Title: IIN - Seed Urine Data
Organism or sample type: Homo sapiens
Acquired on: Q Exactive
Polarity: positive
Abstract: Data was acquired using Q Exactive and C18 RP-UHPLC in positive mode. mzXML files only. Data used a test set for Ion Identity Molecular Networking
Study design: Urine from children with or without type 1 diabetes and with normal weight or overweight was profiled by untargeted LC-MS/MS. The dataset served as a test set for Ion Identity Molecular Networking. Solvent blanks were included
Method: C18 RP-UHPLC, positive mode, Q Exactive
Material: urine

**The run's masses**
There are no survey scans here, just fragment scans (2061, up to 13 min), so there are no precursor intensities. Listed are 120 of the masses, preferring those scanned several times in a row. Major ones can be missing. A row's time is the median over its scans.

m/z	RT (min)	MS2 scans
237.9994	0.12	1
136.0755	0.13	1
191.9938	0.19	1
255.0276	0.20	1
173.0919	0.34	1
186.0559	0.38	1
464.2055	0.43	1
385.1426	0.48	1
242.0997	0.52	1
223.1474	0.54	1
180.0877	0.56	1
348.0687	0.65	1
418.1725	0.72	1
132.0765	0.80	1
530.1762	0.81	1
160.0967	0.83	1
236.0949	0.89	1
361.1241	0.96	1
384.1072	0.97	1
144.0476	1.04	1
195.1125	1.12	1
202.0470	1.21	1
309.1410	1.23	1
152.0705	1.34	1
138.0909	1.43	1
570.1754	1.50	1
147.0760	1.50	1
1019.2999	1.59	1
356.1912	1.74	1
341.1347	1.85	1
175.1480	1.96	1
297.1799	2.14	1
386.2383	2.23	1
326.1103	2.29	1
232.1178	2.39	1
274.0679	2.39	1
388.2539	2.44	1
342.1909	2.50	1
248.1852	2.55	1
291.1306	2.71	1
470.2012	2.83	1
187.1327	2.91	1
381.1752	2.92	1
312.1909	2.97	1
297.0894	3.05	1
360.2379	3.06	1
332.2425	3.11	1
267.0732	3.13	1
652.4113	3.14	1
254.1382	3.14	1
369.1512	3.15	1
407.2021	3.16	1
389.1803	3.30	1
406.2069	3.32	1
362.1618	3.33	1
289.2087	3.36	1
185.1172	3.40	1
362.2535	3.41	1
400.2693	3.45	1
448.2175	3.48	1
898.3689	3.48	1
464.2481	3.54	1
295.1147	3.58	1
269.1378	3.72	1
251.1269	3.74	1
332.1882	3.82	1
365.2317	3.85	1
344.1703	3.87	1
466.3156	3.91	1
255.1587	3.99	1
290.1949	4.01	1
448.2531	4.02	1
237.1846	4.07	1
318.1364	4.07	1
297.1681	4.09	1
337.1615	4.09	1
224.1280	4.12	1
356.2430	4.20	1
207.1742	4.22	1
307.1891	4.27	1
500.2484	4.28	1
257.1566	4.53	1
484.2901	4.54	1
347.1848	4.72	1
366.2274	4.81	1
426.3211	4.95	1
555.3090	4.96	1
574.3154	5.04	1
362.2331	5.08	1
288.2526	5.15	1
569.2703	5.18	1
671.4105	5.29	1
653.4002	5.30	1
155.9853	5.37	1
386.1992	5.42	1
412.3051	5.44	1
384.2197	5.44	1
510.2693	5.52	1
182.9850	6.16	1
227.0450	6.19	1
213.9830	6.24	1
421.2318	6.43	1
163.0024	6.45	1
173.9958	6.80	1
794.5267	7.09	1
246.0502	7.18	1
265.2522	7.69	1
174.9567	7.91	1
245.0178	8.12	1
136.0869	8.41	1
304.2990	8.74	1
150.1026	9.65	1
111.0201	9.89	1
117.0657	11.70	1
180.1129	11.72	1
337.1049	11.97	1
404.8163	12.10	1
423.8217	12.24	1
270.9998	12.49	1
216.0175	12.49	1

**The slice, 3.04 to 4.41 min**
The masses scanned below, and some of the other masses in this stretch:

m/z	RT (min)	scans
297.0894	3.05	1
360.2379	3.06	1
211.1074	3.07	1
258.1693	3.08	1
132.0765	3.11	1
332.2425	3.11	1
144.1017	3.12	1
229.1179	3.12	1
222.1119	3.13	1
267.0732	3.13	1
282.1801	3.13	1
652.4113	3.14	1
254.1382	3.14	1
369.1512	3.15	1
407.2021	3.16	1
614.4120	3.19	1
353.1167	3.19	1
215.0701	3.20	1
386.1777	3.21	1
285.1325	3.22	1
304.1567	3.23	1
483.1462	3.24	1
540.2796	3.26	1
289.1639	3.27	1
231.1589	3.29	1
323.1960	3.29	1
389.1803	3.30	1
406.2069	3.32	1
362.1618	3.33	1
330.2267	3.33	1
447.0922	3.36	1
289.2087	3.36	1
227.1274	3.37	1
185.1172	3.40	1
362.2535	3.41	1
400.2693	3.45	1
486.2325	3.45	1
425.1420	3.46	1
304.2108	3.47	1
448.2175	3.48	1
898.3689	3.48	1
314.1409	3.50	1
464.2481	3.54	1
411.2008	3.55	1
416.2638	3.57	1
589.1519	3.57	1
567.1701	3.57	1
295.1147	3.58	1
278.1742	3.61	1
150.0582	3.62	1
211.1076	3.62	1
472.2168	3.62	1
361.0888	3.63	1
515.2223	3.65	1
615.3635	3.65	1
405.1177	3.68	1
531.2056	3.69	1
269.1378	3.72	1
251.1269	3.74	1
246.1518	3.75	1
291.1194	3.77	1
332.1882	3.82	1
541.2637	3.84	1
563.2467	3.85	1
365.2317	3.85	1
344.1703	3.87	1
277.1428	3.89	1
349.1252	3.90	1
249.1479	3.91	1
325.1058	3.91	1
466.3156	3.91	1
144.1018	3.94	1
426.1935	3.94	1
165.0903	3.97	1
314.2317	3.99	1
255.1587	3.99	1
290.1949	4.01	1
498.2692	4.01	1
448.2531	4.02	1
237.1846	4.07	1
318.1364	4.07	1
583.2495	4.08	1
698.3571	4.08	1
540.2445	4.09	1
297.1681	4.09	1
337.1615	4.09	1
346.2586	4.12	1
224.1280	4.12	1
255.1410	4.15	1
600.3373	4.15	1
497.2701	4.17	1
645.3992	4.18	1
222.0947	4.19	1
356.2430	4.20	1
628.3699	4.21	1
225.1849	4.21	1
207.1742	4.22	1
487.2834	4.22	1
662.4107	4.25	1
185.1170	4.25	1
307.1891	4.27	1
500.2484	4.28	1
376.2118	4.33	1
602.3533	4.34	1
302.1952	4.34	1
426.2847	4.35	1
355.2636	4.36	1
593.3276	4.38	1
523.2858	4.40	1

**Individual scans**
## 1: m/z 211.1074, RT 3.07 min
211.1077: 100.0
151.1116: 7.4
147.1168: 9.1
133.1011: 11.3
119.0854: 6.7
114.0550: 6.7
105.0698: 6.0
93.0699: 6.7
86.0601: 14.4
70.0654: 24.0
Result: Ion C10H15N2O3+, likely [M+H]+ of C10H14N2O3; structure open. Likely class: Carboxylic acids and derivatives.
Fragment ions: 70.0654: C4H8N+ (loss of C6H7NO3); 86.0601: C4H8NO+ (loss of C6H7NO2); 93.0699: C7H9+ (loss of C3H6N2O3); 105.0698: C8H9+ (loss of C2H6N2O3); 114.0550: C5H8NO2+ (loss of C5H7NO); 119.0854: C9H11+ (loss of CH4N2O3); 211.1077: C10H15N2O3+ precursor
Structure candidates for C10H14N2O3 [M+H]+, most likely first: 43% Cyclic-Pro-hyp, O=C1C2CC(O)CN2C(=O)C2CCCN12; 57% not listed

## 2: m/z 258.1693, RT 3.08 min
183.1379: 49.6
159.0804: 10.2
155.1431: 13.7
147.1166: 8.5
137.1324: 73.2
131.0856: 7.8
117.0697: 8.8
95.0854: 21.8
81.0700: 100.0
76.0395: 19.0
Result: Ion C13H24NO4+, likely [M+H]+ of C13H23NO4; structure open. Likely class: Carboxylic acids and derivatives.
Fragment ions: 76.0395: C2H6NO2+ (loss of C11H18O2); 81.0700: C6H9+ (loss of C7H15NO4); 95.0854: C7H11+ (loss of C6H13NO4); 117.0697: C9H9+; 131.0856: C10H11+; 137.1324: C10H17+ (loss of C3H7NO4); 147.1166: C11H15+; 155.1431: C10H19O+ (loss of C3H5NO3); 159.0804: C11H11O+; 183.1379: C11H19O2+ (loss of C2H5NO2)

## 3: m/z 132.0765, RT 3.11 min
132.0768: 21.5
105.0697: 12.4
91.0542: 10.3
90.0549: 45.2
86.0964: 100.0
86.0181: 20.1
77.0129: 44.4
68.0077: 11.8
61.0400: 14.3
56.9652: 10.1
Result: Tentative composition C4H10N3O2+. This spectrum alone may not be enough to confirm it. Some main peaks are unassigned, so the spectrum may be mixed.

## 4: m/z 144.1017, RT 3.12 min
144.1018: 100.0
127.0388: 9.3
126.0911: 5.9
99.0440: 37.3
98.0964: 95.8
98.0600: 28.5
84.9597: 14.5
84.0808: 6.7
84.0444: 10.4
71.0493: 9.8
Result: Composition C7H14NO2+; not identified further.
Fragment ions: 71.0493: C4H7O+ (loss of C3H7NO); 84.0444: C4H6NO+ (loss of C3H8O); 84.0808: C5H10N+ (loss of C2H4O2); 98.0600: C5H8NO+ (loss of C2H6O); 98.0964: C6H12N+ (loss of CH2O2); 99.0440: C5H7O2+ (loss of C2H7N); 126.0911: C7H12NO+ (loss of H2O); 144.1018: C7H14NO2+ precursor

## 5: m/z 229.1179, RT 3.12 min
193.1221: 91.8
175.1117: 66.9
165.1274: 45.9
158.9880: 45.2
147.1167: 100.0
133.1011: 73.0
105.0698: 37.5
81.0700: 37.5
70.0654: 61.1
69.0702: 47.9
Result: Composition C10H17N2O4+; not identified further. Another ion of the same compound would help confirm this.
Fragment ions: 69.0702: C5H9+ (loss of C5H8N2O4); 70.0654: C4H8N+ (loss of C6H9NO4); 81.0700: C6H9+ (loss of C4H8N2O4); 105.0698: C8H9+ (loss of C2H8N2O4)

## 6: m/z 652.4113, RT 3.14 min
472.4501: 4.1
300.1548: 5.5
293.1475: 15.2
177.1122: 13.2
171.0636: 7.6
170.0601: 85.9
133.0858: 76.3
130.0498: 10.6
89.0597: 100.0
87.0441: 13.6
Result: Tentative composition C28H62NO15+. Likely class: Organooxygen compounds.
Fragment ions: 87.0441: C4H7O2+; 89.0597: C4H9O2+; 133.0858: C6H13O3+; 170.0601: C11H8NO+; 177.1122: C8H17O4+

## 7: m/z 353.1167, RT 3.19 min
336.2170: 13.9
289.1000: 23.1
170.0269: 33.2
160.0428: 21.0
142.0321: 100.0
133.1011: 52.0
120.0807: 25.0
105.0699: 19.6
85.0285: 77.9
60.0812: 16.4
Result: Tentative composition C16H21N2O5S+. This scan alone may not settle the call.
Fragment ions: 60.0812: C3H10N+; 85.0285: C4H5O2+; 105.0699: C8H9+; 120.0807: C8H10N+; 133.1011: C10H13+; 142.0321: C6H8NOS+; 160.0428: C6H10NO2S+ (loss of C10H11NO3); 170.0269: C7H8NO2S+ (loss of C9H13NO3); 289.1000: C15H17N2O2S+ (loss of CH2O2 + H2O)

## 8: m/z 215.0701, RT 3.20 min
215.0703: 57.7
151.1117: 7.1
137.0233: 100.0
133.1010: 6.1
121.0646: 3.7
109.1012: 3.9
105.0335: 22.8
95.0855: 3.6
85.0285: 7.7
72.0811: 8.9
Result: [M+H]+ of C13H10O3; a weak lead is 2,4-Dihydroxybenzophenone, O=C(c1ccccc1)c1ccc(O)cc1O or something close to it.
Fragment ions: 85.0285: C4H5O2+ (loss of C9H6O); 105.0335: C7H5O+ (loss of C6H6O2); 137.0233: C7H5O3+ (loss of C6H6); 215.0703: C13H11O3+ precursor
Structure candidates for C13H10O3 [M+H]+, most likely first: 42% 2,4-Dihydroxybenzophenone, O=C(c1ccccc1)c1ccc(O)cc1O; 58% not listed

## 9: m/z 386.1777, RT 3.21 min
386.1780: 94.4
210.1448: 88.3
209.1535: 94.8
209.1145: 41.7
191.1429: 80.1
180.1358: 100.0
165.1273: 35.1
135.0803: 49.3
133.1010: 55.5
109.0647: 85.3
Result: Ion C16H29NNaO8+, likely [M+Na]+ of C16H29NO8; structure open. This scan alone may not settle the call.
Fragment ions: 109.0647: C7H9O+; 133.1010: C10H13+; 135.0803: C9H11O+; 165.1273: C11H17O+; 180.1358: C9H19NNaO+; 191.1429: C13H19O+; 209.1145: C10H18NaO3+ (loss of C6H11NO5); 209.1535: C13H21O2+ (loss of C3H8NNaO6); 386.1780: C16H29NNaO8+ precursor

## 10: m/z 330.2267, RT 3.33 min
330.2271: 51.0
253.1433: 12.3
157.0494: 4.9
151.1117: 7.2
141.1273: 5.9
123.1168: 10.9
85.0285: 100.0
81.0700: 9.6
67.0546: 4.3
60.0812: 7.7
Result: acylcarnitine; CAR 10:1;O; C17H31NO5; [M+H]+.
Fragment ions: 60.0812: C3H10N+; 67.0546: C5H7+; 81.0700: C6H9+; 85.0285: C4H5O2+; 123.1168: C9H15+; 141.1273: C9H17O+ (loss of C8H15NO4); 151.1117: C10H15O+ (loss of C7H17NO4); 157.0494: C7H9O4+ (loss of C10H23NO); 253.1433: C14H21O4+; 330.2271: C17H32NO5+ precursor

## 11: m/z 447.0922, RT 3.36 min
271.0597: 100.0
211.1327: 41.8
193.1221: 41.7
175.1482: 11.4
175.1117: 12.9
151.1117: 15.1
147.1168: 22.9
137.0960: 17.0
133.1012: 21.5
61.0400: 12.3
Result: Ion C21H19O11+, likely [M+H]+ of C21H18O11; structure open.

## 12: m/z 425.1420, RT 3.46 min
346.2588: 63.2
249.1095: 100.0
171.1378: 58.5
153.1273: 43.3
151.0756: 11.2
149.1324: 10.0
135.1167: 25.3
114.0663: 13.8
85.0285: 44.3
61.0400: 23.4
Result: Ion C18H26NaO10+, likely [M+Na]+ of C18H26O10; structure open. This scan alone may not settle the call.
Fragment ions: 85.0285: C4H5O2+; 135.1167: C10H15+; 149.1324: C11H17+; 151.0756: C9H11O2+; 153.1273: C10H17O+; 171.1378: C10H19O2+; 249.1095: C12H18NaO4+ (loss of C6H8O6)

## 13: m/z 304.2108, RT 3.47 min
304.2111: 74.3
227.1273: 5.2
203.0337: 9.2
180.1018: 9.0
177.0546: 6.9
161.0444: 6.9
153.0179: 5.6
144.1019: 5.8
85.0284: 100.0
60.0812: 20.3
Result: [M+H]+ of CAR 8:0;O, C15H29NO5 (rule-based lipid annotation).
Fragment ions: 60.0812: C3H10N+; 85.0284: C4H5O2+; 144.1019: C7H14NO2+ (loss of C8H16O3); 161.0444: C6H9O5+ (loss of C9H21N); 227.1273: C12H19O4+; 304.2111: C15H30NO5+ precursor

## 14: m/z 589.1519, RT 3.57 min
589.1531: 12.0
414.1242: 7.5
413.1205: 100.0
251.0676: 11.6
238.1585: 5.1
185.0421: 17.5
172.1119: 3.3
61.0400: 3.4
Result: Ion C26H30NaO14+, likely [M+Na]+ of C26H30O14; structure open. This scan alone may not settle the call.
Fragment ions: 185.0421: C6H10NaO5+; 251.0676: C14H12NaO3+; 413.1205: C20H22NaO8+ (loss of C6H8O6); 589.1531: C26H30NaO14+ precursor

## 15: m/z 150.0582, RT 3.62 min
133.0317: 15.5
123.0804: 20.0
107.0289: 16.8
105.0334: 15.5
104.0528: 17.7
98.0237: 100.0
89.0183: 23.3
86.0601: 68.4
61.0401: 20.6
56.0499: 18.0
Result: Neutral losses: NH3 to 133.0317, CH2O2 to 104.0528. Fragments with one fitting formula: 86.0601 C4H8NO+, 56.0499 C3H6N+. No confident formula. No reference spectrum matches.

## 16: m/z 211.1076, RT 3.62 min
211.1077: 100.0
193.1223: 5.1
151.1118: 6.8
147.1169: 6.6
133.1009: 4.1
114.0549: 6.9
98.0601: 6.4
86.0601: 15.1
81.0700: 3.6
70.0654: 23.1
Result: Ion C10H15N2O3+, likely [M+H]+ of C10H14N2O3; structure open.
Fragment ions: 70.0654: C4H8N+ (loss of C6H7NO3); 81.0700: C6H9+ (loss of C4H6N2O3); 86.0601: C4H8NO+ (loss of C6H7NO2); 98.0601: C5H8NO+ (loss of C5H7NO2); 114.0549: C5H8NO2+ (loss of C5H7NO); 211.1077: C10H15N2O3+ precursor
Structure candidates for C10H14N2O3 [M+H]+, most likely first: 43% Cyclic-Pro-hyp, O=C1C2CC(O)CN2C(=O)C2CCCN12; 57% not listed

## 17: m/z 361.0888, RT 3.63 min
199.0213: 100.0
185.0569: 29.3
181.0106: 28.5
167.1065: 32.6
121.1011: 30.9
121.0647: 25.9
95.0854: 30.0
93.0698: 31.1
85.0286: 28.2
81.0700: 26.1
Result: Neutral losses: C6H8O6 to 185.0569. Fragments with one fitting formula: 121.1011 C9H13+, 121.0647 C8H9O+, 95.0854 C7H11+, 93.0698 C7H9+, 85.0286 C4H5O2+, 81.0700 C6H9+. No confident formula. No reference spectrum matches.

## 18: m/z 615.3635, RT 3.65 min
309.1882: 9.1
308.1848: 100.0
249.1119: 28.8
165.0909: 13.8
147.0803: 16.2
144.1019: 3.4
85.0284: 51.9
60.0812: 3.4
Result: Tentative composition C34H51N2O8+. Another ion of the same compound would help confirm this.
Fragment ions: 85.0284: C4H5O2+; 147.0803: C10H11O+; 165.0909: C10H13O2+; 249.1119: C14H17O4+; 308.1848: C17H26NO4+

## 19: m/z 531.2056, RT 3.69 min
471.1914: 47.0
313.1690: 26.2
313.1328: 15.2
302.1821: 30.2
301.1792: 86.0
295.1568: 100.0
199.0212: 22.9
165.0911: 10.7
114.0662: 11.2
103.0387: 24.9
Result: Composition C22H36NaO13+; not identified further. This scan alone may not settle the call.

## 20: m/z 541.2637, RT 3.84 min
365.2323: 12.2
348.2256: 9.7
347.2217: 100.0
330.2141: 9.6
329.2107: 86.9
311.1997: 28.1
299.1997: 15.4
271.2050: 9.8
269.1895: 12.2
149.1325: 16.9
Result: [M+H]+ of C27H40O11; a weak lead is CC12CCC(OC3OC(C(=O)O)C(O)C(O)C3O)CC1CCC1C2C(=O)CC2(C)C1CCC2(O)C(=O)CO or something close to it.
Fragment ions: 149.1325: C11H17+; 269.1895: C19H25O+; 271.2050: C19H27O+; 299.1997: C20H27O2+; 311.1997: C21H27O2+; 329.2107: C21H29O3+; 347.2217: C21H31O4+ (loss of C6H10O7); 365.2323: C21H33O5+ (loss of C6H8O6)
Structure candidates for C27H40O11 [M+H]+, most likely first: 33% CC12CCC(OC3OC(C(=O)O)C(O)C(O)C3O)CC1CCC1C2C(=O)CC2(C)C1CCC2(O)C(=O)CO; 23% CC12CCC(O)CC1CCC1C2C(=O)CC2(C)C1CCC2(O)C(=O)COC1OC(C(=O)O)C(O)C(O)C1O; 44% not listed

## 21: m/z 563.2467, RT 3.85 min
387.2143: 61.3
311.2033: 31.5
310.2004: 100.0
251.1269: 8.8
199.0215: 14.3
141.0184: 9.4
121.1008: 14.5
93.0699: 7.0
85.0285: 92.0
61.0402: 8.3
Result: Appears at about the same time as scan 20, and the two masses fit one molecule, C27H40O11, as [M+H]+ there and [M+Na]+ here. The ion is then C27H40NaO11+.
Fragment ions: 85.0285: C4H5O2+; 93.0699: C7H9+; 121.1008: C9H13+; 141.0184: C6H5O4+; 199.0215: C6H8NaO6+; 251.1269: C14H19O4+; 387.2143: C21H32NaO5+ (loss of C6H8O6)

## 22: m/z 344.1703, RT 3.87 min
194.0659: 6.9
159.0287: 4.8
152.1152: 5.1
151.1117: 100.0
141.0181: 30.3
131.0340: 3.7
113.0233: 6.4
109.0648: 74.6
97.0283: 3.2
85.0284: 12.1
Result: [M+NH4]+ of C16H22O7; a weak lead is Cc1ccc(C(C)C)c(OC2OC(C(=O)O)C(O)C(O)C2O)c1 or something close to it.
Fragment ions: 85.0284: C4H5O2+; 109.0648: C7H9O+; 113.0233: C5H5O3+; 141.0181: C6H5O4+; 151.1117: C10H15O+ (loss of C6H11NO6); 159.0287: C6H7O5+ (loss of C10H19NO2); 194.0659: C6H12NO6+ (loss of C10H14O)
Structure candidates for C16H22O7 [M+NH4]+, most likely first: 15% Cc1ccc(C(C)C)c(OC2OC(C(=O)O)C(O)C(O)C2O)c1; 85% not listed

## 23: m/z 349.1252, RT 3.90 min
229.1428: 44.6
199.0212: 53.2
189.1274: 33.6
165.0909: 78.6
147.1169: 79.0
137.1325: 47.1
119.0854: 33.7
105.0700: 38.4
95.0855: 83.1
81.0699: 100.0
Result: Elutes with scan 22, and together they fit one molecule, C16H22O7, as [M+NH4]+ there and [M+Na]+ here. So this ion is probably C16H22NaO7+.
Fragment ions: 81.0699: C6H9+; 95.0855: C7H11+; 105.0700: C8H9+; 119.0854: C9H11+; 137.1325: C10H17+; 147.1169: C11H15+; 165.0909: C10H13O2+ (loss of C6H9NaO5); 189.1274: C13H17O+ (loss of C3H5NaO6); 199.0212: C6H8NaO6+ (loss of C10H14O); 229.1428: C12H21O4+ (loss of C4HNaO3)

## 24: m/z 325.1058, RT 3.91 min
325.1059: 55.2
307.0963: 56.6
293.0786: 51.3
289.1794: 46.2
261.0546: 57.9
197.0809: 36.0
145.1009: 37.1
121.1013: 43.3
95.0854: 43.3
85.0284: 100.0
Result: Tentative composition C19H17O5+.
Fragment ions: 85.0284: C4H5O2+; 95.0854: C7H11+; 145.1009: C11H13+ (loss of C8H4O5); 261.0546: C17H9O3+; 307.0963: C19H15O4+ (loss of H2O); 325.1059: C19H17O5+ precursor

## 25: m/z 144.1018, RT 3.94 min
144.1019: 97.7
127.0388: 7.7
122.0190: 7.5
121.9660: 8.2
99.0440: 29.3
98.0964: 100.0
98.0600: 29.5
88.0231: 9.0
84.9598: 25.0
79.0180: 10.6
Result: Composition C7H14NO2+; not identified further.
Fragment ions: 79.0180: C5H3O+; 98.0600: C5H8NO+ (loss of C2H6O); 98.0964: C6H12N+ (loss of CH2O2); 99.0440: C5H7O2+ (loss of C2H7N); 144.1019: C7H14NO2+ precursor

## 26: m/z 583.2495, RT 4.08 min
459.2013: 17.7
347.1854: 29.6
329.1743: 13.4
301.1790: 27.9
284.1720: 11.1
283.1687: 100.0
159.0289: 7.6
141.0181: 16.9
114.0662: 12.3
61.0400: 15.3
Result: Fragments with one fitting formula: 159.0289 C6H7O5+, 114.0662 C4H8N3O+. No confident formula. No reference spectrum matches.

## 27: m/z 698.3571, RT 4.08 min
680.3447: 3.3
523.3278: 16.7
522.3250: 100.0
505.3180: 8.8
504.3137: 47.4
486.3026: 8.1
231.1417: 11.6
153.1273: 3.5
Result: Tentative composition C35H56NO11S+.
Fragment ions: 231.1417: C12H23O2S+; 486.3026: C29H44NO3S+; 504.3137: C29H46NO4S+ (loss of C6H10O7); 522.3250: C29H48NO5S+ (loss of C6H8O6)

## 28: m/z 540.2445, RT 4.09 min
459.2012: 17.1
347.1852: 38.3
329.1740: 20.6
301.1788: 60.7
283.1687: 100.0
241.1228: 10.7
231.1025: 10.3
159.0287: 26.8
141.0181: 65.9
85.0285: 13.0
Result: Tentative composition C26H38NO11+. This scan alone may not settle the call.
Fragment ions: 85.0285: C4H5O2+; 141.0181: C6H5O4+; 159.0287: C6H7O5+; 231.1025: C14H15O3+; 241.1228: C16H17O2+; 283.1687: C19H23O2+; 301.1788: C19H25O3+; 329.1740: C20H25O4+; 347.1852: C20H27O5+ (loss of C6H11NO6); 459.2012: C25H31O8+

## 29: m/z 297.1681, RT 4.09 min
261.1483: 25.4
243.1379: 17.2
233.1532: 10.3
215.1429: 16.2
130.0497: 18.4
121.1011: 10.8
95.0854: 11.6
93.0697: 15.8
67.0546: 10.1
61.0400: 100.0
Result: Tentative composition C16H25O5+. This scan alone may not settle the call.
Fragment ions: 67.0546: C5H7+; 93.0697: C7H9+; 95.0854: C7H11+; 121.1011: C9H13+ (loss of C7H12O5); 215.1429: C15H19O+; 233.1532: C15H21O2+ (loss of CH2O2 + H2O); 243.1379: C16H19O2+ (loss of 3 H2O); 261.1483: C16H21O3+ (loss of 2 H2O)

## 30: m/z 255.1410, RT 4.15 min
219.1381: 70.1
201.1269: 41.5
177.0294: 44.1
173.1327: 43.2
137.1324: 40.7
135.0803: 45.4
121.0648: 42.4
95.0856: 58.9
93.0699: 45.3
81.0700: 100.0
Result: Candidate ion formulas, none certain: C14H23O2S+, score 0.64. If C14H23O2S+: fragments: 219.1381 C14H19O2+, 201.1269 C14H17O+, 173.1327 C13H17+, 137.1324 C10H17+, 135.0803 C9H11O+, 121.0648 C8H9O+, 95.0856 C7H11+, 93.0699 C7H9+, 81.0700 C6H9+. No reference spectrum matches.

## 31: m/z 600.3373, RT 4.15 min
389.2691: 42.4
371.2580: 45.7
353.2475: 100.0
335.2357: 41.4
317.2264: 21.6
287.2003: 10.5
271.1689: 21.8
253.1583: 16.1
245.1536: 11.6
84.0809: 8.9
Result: Ion C30H50NO11+, likely [M+NH4]+ of C30H46O11; structure open.
Fragment ions: 245.1536: C16H21O2+; 253.1583: C18H21O+; 271.1689: C18H23O2+; 287.2003: C19H27O2+; 317.2264: C24H29+; 371.2580: C24H35O3+; 389.2691: C24H37O4+

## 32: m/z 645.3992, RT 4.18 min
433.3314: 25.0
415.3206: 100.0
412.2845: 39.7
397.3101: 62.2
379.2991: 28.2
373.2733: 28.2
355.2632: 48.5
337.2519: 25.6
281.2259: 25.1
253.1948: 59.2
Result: No confident formula. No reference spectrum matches.

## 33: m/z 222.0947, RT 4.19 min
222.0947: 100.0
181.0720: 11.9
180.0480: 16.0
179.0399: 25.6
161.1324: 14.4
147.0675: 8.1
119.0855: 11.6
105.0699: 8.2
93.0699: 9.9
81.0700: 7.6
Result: Tentative composition C12H16NOS+. This spectrum alone may not be enough to confirm it.
Fragment ions: 81.0700: C6H9+ (loss of C6H7NOS); 93.0699: C7H9+ (loss of C5H7NOS); 105.0699: C8H9+ (loss of C4H7NOS); 119.0855: C9H11+ (loss of C3H5NOS); 147.0675: C9H9NO+•; 179.0399: C9H9NOS+•; 180.0480: C9H10NOS+ (loss of C3H6); 222.0947: C12H16NOS+ precursor

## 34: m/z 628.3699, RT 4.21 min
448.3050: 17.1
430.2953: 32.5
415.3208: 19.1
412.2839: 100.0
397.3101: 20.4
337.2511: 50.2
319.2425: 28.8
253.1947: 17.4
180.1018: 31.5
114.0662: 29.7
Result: Ion C32H54NO11+, likely [M+H]+ of C32H53NO11; structure open.
Fragment ions: 180.1018: C10H14NO2+; 253.1947: C19H25+; 319.2425: C24H31+; 337.2511: C24H33O+; 397.3101: C27H41O2+; 415.3208: C27H43O3+; 430.2953: C26H40NO4+ (loss of C6H14O7); 448.3050: C26H42NO5+ (loss of C6H12O6)
Structure candidates for C32H53NO11 [M+H]+, most likely first: 8% CC(CCC(=O)NCC(=O)O)C1CCC2C3C(O)CC4CC(OC5OC(CO)C(O)C(O)C5O)CCC4(C)C3CC(O)C12C (in silico); 3% CC(CCC(=O)NCC(=O)O)C1CCC2C3C(O)CC4CC(O)CCC4(C)C3CC(OC3OC(CO)C(O)C(O)C3O)C12C (in silico); 89% not listed

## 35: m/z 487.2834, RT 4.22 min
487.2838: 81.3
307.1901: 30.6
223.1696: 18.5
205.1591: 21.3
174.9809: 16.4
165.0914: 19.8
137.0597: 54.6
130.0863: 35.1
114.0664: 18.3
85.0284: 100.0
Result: Candidate ion formulas, none certain: C24H43N2O6S+, score 0.67. If C24H43N2O6S+: fragments: 307.1901 C18H27O4+, 223.1696 C14H23O2+, 205.1591 C14H21O+, 174.9809 C4H3N2O4S+, 165.0914 C10H13O2+, 137.0597 C8H9O2+, 130.0863 C6H12NO2+, 85.0284 C4H5O2+. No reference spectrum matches.

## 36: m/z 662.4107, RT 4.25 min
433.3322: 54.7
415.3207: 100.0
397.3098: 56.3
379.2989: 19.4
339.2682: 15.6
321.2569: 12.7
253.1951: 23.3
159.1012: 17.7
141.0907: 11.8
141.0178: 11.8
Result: Ion C33H60NO12+, likely [M+NH4]+ of C33H56O12; structure open. Likely class: Steroids and steroid derivatives.
Fragment ions: 141.0178: C6H5O4+; 141.0907: C8H13O2+; 159.1012: C8H15O3+; 253.1951: C19H25+; 321.2569: C24H33+; 339.2682: C24H35O+; 433.3322: C27H45O4+

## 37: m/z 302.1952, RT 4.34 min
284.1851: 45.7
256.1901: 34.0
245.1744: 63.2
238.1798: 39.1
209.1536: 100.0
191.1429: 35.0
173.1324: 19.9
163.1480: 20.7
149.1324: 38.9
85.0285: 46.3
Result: Lipid: CAR 8:1;O (C15H27NO5, [M+H]+).
Fragment ions: 85.0285: C4H5O2+; 149.1324: C11H17+ (loss of C4H11NO5); 163.1480: C12H19+ (loss of C3H9NO5); 173.1324: C13H17+; 191.1429: C13H19O+; 209.1536: C13H21O2+ (loss of C2H7NO3); 238.1798: C14H24NO2+ (loss of CH2O2 + H2O); 245.1744: C13H25O4+ (loss of C2H3NO); 256.1901: C14H26NO3+ (loss of CH2O2); 284.1851: C15H26NO4+ (loss of H2O)

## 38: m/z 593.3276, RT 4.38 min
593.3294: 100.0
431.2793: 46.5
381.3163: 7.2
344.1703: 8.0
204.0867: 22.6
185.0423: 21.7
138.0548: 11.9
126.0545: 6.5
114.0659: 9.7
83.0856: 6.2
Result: Ion C30H50NaO10+, likely [M+Na]+ of C30H50O10; structure open. Likely class: Steroids and steroid derivatives. This scan alone may not settle the call.
Fragment ions: 83.0856: C6H11+; 185.0423: C6H10NaO5+; 381.3163: C27H41O+; 431.2793: C26H39O5+; 593.3294: C30H50NaO10+ precursor
Structure candidates for C30H50O10 [M+Na]+, most likely first: 14% beta-galactosyl-cholate, CC(CCC(=O)OC1OC(CO)C(O)C(O)C1O)C1CCC2C3C(O)CC4CC(O)CCC4(C)C3CC(O)C12C; 86% not listed

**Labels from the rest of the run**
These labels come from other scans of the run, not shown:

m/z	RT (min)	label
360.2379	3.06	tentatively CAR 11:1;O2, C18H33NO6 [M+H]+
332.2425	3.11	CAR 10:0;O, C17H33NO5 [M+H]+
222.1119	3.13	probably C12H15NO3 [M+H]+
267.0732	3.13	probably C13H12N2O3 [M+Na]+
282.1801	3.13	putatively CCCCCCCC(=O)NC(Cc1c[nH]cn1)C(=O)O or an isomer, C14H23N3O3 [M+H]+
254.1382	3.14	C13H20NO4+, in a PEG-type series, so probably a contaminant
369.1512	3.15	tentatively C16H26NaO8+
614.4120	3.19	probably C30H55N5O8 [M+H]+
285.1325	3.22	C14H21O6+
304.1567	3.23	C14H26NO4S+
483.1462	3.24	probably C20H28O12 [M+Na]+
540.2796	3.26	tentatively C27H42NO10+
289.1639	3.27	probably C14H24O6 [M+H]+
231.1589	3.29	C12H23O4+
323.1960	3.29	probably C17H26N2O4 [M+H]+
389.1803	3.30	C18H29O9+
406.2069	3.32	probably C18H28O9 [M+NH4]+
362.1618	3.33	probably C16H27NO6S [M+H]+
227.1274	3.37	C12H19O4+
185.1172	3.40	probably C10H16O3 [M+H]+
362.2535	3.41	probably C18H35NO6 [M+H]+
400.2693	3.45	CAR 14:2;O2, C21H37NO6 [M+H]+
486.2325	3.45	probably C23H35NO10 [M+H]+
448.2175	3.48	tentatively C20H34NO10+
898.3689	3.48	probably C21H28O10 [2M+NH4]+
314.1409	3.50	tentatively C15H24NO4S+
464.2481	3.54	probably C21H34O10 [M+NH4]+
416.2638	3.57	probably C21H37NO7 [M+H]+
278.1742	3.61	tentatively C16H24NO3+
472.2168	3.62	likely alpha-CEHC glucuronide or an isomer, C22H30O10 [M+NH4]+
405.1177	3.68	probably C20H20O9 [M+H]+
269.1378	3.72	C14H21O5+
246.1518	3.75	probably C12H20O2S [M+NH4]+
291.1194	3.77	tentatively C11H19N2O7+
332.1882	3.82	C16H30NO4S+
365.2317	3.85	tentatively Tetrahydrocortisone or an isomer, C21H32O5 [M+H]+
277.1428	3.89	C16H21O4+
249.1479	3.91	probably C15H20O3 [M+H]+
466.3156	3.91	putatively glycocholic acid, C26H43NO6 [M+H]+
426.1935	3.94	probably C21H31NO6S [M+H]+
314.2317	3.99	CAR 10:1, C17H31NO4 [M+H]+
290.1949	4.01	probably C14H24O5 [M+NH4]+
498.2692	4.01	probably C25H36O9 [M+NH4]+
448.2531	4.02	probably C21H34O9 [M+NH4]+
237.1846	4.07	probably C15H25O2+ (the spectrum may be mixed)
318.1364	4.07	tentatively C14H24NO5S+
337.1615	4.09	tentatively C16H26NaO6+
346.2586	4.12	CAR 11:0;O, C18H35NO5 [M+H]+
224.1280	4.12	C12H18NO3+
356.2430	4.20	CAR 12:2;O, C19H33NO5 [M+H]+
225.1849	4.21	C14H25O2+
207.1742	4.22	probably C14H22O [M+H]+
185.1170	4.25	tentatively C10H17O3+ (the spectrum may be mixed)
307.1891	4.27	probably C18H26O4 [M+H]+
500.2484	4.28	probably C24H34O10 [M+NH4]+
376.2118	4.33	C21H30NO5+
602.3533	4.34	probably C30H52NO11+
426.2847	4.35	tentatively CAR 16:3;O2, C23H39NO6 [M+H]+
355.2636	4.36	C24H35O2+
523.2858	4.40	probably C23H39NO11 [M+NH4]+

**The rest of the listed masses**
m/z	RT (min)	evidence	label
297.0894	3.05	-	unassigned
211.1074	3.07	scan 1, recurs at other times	probably C10H14N2O3 [M+H]+ (perhaps background, or a peak's tail)
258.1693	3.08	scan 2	probably C13H23NO4 [M+H]+
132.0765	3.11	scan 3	tentatively C4H10N3O2+ (the spectrum may be mixed)
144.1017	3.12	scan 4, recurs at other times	C7H14NO2+ (perhaps background, or a peak's tail)
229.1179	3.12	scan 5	probably C10H17N2O4+
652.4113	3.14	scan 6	tentatively C28H62NO15+
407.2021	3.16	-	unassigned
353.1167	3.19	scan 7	tentatively C16H21N2O5S+
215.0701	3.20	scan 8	tentatively 2,4-Dihydroxybenzophenone or an isomer, C13H10O3 [M+H]+, usually a lab contaminant
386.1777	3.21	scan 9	probably C16H29NO8 [M+Na]+
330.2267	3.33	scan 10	CAR 10:1;O, C17H31NO5 [M+H]+
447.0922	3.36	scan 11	probably C21H18O11 [M+H]+
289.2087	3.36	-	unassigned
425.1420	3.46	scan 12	probably C18H26O10 [M+Na]+
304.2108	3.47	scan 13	CAR 8:0;O, C15H29NO5 [M+H]+
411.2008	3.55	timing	probably [M+H-2H2O]+ of the molecule that gives 464.2481 (C21H34O10)
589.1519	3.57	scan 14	probably C26H30O14 [M+Na]+
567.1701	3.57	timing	probably [M+H]+ of the molecule that gives 589.1519 (C26H30O14)
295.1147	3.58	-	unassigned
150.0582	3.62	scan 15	unassigned
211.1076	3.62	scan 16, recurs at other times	probably C10H14N2O3 [M+H]+ (perhaps background, or a peak's tail)
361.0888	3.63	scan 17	unassigned
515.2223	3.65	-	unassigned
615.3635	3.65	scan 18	tentatively C34H51N2O8+
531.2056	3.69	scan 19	probably C22H36NaO13+
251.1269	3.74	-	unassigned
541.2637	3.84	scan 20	tentatively CC12CCC(OC3OC(C(=O)O)C(O)C(O)C3O)CC1CCC1C2C(=O)CC2(C)C1CCC2(O)C(=O)CO or an isomer, C27H40O11 [M+H]+
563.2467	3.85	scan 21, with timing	probably [M+Na]+ of the molecule that gives 541.2637 (C27H40O11)
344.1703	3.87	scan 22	tentatively Cc1ccc(C(C)C)c(OC2OC(C(=O)O)C(O)C(O)C2O)c1 or an isomer, C16H22O7 [M+NH4]+
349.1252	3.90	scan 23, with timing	probably [M+Na]+ of the molecule that gives 344.1703 (tentatively Cc1ccc(C(C)C)c(OC2OC(C(=O)O)C(O)C(O)C2O)c1 or an isomer)
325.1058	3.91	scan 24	tentatively C19H17O5+
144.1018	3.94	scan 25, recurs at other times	C7H14NO2+ (perhaps background, or a peak's tail)
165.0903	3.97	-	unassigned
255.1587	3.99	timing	probably [M+H-H2O]+ of the molecule that gives 290.1949 (C14H24O5)
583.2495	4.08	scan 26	unassigned
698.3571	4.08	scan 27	tentatively C35H56NO11S+
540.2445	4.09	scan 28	tentatively C26H38NO11+
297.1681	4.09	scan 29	tentatively C16H25O5+
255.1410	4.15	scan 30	unassigned
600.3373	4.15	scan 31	probably C30H46O11 [M+NH4]+
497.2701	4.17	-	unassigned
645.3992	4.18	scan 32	unassigned
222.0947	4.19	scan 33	tentatively C12H16NOS+
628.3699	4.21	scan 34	probably C32H53NO11 [M+H]+
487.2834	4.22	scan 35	unassigned
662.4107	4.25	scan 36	probably C33H56O12 [M+NH4]+
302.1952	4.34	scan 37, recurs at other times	CAR 8:1;O, C15H27NO5 [M+H]+ (perhaps background, or a peak's tail)
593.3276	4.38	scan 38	probably C30H50O10 [M+Na]+

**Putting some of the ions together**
- At 3.54 min, 2 masses probably come from one molecule, C21H34O10: 464.2481 [M+NH4]+ and 411.2008 [M+H-2H2O]+.
- At 3.57 min, 2 masses probably come from one molecule, C26H30O14: 589.1519 [M+Na]+ and 567.1701 [M+H]+.
- At 3.84 min, 2 masses probably come from one molecule, tentatively CC12CCC(OC3OC(C(=O)O)C(O)C(O)C3O)CC1CCC1C2C(=O)CC2(C)C1CCC2(O)C(=O)CO or an isomer (C27H40O11): 541.2637 [M+H]+ and 563.2467 [M+Na]+.
- At 3.87 min, 2 masses probably come from one molecule, tentatively Cc1ccc(C(C)C)c(OC2OC(C(=O)O)C(O)C(O)C2O)c1 or an isomer (C16H22O7): 344.1703 [M+NH4]+ and 349.1252 [M+Na]+.
- At 4.01 min, 2 masses probably come from one molecule, C14H24O5: 290.1949 [M+NH4]+ and 255.1587 [M+H-H2O]+.